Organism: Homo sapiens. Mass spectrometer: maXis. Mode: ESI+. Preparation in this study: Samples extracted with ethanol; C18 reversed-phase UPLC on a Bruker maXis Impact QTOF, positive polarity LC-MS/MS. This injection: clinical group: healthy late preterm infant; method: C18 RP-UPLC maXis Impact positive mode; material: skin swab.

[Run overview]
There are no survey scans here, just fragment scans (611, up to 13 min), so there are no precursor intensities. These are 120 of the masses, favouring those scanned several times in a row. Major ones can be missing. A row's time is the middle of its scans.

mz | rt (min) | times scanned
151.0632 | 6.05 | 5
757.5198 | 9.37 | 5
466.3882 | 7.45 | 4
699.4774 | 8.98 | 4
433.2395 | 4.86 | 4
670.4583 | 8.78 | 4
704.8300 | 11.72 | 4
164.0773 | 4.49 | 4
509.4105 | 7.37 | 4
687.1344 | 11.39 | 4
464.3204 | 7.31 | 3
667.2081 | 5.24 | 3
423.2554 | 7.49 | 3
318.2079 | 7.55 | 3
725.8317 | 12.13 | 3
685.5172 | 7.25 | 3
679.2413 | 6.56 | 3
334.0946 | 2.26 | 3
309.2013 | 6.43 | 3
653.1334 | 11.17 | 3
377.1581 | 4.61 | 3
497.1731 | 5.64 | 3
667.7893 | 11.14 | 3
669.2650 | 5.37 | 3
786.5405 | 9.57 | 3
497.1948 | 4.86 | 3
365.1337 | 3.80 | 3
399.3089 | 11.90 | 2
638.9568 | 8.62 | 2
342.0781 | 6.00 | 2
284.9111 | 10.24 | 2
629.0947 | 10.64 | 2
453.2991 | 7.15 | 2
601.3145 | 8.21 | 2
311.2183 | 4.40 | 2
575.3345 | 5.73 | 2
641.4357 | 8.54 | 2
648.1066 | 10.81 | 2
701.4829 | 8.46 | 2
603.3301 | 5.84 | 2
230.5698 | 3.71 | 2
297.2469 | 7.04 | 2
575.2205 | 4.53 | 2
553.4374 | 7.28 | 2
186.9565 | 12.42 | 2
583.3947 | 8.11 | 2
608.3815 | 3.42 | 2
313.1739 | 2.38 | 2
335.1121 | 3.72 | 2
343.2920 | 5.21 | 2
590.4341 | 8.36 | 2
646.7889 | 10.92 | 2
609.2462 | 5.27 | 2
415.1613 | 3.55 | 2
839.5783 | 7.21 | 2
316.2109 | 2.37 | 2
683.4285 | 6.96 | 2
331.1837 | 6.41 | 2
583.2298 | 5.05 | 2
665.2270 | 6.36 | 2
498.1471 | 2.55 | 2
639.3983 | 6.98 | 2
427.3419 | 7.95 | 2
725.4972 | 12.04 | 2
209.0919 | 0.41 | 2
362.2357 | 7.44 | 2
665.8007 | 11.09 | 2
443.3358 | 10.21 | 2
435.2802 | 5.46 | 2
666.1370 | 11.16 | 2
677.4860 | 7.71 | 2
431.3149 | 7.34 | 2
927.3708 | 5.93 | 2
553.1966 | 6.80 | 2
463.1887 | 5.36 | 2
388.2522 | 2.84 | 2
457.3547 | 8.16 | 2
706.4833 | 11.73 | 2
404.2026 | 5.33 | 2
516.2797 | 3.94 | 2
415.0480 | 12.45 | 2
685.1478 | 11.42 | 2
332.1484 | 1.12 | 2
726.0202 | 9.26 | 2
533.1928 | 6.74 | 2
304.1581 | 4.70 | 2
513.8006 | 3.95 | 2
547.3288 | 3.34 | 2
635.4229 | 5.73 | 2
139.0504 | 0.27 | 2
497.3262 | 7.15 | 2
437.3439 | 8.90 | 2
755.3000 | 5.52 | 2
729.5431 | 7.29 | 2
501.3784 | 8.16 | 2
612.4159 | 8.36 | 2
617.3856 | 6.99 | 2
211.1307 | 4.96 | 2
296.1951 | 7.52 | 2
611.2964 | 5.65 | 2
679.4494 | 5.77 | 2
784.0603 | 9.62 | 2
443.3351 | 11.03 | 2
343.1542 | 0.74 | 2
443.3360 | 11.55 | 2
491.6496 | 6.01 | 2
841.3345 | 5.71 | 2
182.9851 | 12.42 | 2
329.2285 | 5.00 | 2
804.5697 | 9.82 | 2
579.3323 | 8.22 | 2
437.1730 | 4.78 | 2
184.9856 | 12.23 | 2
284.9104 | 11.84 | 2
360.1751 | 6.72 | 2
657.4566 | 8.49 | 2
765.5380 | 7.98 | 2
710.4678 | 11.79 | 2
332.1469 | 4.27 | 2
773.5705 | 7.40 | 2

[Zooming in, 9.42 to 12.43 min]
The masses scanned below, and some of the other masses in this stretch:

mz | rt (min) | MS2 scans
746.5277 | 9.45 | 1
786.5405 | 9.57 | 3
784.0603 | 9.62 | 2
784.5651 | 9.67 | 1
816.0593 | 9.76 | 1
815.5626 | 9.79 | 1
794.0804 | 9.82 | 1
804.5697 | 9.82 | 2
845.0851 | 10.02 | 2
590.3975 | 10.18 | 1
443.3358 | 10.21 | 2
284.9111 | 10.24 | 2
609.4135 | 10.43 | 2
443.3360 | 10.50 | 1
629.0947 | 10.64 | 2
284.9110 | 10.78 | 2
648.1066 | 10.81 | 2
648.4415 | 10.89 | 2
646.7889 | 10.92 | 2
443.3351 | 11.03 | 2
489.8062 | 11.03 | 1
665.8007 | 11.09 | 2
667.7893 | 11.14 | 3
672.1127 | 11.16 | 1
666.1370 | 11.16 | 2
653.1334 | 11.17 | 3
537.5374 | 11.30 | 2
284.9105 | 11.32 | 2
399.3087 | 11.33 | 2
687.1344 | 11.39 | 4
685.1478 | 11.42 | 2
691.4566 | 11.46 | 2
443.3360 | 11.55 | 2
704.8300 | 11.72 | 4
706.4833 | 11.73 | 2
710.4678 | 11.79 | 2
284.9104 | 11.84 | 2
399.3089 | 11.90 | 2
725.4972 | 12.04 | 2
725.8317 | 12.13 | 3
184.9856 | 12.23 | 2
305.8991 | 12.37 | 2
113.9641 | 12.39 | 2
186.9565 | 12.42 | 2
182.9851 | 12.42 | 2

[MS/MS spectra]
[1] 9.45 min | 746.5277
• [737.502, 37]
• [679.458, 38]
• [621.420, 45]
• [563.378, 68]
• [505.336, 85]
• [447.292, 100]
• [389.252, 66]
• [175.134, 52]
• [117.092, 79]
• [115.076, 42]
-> Formula candidates: C40H77NO9P+, score 0.08. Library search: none.

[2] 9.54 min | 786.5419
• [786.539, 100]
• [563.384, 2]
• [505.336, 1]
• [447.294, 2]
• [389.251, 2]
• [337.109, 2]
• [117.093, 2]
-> Tentative composition C44H78NNaO7P+. Another ion of the same compound would help confirm this.

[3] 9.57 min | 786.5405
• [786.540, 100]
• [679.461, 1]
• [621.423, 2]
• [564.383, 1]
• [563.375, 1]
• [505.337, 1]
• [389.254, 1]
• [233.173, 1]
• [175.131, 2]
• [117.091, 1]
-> Likely the lipid PC O-36:6 (C44H78NO7P, [M+Na]+). Another ion of the same compound would help confirm this. Confidence 0.74.
Peak assignments:
  m/z 117.091 C6H13O2+
  m/z 175.131 C9H19O3+
  m/z 233.173 C12H25O4+
  m/z 786.540 precursor

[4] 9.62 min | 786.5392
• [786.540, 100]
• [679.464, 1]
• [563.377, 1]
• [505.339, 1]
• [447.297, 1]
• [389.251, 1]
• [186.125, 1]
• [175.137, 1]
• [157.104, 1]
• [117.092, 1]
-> Tentative composition C44H78NNaO7P+. Another ion of the same compound would help confirm this.

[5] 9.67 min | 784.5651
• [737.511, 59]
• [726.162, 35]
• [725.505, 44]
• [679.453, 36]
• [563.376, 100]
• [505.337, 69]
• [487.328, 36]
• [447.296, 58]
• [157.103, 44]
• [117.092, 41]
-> Tentative composition C44H83NO6PS+. A better scan would help confirm this.

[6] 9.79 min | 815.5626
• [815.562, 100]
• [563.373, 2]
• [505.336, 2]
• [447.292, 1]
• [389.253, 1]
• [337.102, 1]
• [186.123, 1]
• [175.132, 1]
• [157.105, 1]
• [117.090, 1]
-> Tentative composition C46H81NaO8P+. Another ion of the same compound would help confirm this.

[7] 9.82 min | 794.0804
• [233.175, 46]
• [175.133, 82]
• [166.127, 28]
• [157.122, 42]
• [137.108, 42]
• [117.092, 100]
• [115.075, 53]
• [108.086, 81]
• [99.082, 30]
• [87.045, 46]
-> Small ions: 137.108 C8H13N2+, 87.045 C4H7O2+. Formula: undetermined. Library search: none.

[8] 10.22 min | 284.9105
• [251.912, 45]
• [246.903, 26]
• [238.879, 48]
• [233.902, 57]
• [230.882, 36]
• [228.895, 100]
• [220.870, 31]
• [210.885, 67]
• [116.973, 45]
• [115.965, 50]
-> Likely inorganic or metal-containing ion. Confidence 0.80.

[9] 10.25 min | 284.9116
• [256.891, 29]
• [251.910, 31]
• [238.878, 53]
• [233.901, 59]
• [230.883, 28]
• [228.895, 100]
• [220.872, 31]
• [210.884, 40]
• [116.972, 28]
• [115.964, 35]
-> Likely inorganic or metal-containing ion. Confidence 0.80.

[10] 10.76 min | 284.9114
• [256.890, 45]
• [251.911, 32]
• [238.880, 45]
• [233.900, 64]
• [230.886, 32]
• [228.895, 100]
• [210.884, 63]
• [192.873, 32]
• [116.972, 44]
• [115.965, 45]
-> Likely inorganic or metal-containing ion. Confidence 0.80.

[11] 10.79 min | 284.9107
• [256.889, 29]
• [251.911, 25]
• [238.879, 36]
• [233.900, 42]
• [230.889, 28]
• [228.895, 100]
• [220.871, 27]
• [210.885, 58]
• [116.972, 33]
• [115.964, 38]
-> Likely inorganic or metal-containing ion. Confidence 0.80.

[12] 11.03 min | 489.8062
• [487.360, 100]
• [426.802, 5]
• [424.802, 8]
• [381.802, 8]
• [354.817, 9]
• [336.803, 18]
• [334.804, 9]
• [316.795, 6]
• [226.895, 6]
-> Likely inorganic or metal-containing ion. Confidence 0.80.

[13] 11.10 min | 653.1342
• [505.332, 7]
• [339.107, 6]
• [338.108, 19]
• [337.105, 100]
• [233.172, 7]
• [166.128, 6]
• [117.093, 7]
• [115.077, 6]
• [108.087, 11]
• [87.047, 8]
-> Small ions: 117.093 C6H13O2+, 115.077 C6H11O2+. Formula: undetermined. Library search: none.

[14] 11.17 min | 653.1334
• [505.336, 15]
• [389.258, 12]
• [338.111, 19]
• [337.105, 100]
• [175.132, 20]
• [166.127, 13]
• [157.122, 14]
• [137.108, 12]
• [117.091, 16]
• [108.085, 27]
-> Small ions: 137.108 C8H13N2+. Formula: undetermined. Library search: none.

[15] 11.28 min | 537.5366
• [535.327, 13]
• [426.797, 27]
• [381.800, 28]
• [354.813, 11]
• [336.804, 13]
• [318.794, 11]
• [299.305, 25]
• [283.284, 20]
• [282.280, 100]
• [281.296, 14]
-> Tentatively N-[2-(hexadecanoylamino)ethyl]hexadecanamide, CCCCCCCCCCCCCCCC(=O)NCCNC(=O)CCCCCCCCCCCCCCC or a related isomer (C34H68N2O2, [M+H]+). Confidence 0.65.
Peak assignments:
  m/z 281.296 C18H37N2+
  m/z 282.280 C18H36NO+
  m/z 299.305 C18H39N2O+

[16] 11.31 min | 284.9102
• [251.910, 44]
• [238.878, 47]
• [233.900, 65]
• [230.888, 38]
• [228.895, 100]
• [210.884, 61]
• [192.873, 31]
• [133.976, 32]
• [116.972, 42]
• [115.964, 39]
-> Likely inorganic or metal-containing ion. Confidence 0.80.

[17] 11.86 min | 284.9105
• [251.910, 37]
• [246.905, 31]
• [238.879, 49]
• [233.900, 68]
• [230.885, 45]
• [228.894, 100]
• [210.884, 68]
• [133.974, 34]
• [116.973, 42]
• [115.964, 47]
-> Likely inorganic or metal-containing ion. Confidence 0.80.

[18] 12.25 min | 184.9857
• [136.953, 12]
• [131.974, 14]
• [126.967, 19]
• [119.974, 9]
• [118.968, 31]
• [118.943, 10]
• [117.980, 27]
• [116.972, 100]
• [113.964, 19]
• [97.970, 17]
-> Likely inorganic or metal-containing ion. Confidence 0.80.

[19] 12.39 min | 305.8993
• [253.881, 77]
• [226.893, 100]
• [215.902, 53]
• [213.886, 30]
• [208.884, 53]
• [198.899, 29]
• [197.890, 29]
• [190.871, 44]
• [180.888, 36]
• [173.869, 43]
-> Likely inorganic or metal-containing ion. Confidence 0.80.

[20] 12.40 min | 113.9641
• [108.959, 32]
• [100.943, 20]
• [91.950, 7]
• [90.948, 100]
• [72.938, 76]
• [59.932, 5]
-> Likely inorganic or metal-containing ion. Confidence 0.80.

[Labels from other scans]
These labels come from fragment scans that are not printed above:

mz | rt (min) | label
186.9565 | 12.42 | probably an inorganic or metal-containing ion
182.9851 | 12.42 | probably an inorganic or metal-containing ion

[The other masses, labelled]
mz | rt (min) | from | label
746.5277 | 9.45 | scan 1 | unknown
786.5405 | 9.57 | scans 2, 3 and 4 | likely PC O-36:6, C44H78NO7P [M+Na]+
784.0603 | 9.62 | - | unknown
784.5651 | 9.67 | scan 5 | tentatively C44H83NO6PS+
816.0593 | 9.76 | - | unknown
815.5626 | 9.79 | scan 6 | tentatively C46H81NaO8P+
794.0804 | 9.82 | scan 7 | unknown
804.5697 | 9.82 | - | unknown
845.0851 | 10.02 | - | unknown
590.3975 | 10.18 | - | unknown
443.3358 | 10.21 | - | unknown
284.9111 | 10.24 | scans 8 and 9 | probably an inorganic or metal-containing ion
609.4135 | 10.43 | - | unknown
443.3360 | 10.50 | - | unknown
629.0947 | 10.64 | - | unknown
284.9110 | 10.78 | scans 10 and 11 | probably an inorganic or metal-containing ion
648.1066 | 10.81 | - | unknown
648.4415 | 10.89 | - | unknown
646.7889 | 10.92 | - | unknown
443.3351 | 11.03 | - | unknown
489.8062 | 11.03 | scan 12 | probably an inorganic or metal-containing ion
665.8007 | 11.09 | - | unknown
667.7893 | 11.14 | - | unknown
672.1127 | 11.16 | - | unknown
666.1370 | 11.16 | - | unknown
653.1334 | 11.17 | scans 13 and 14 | unknown
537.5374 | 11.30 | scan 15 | tentatively N-[2-(hexadecanoylamino)ethyl]hexadecanamide or an isomer, C34H68N2O2 [M+H]+, usually a lab contaminant
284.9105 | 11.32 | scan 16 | probably an inorganic or metal-containing ion
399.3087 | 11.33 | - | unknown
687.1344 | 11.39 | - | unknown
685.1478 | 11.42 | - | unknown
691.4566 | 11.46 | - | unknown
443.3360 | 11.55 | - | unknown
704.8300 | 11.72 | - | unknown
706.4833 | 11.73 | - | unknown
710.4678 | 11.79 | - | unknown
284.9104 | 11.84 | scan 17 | probably an inorganic or metal-containing ion
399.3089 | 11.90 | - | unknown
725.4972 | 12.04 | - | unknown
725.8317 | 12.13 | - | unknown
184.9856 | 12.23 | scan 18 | probably an inorganic or metal-containing ion
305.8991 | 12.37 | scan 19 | probably an inorganic or metal-containing ion
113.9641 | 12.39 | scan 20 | probably an inorganic or metal-containing ion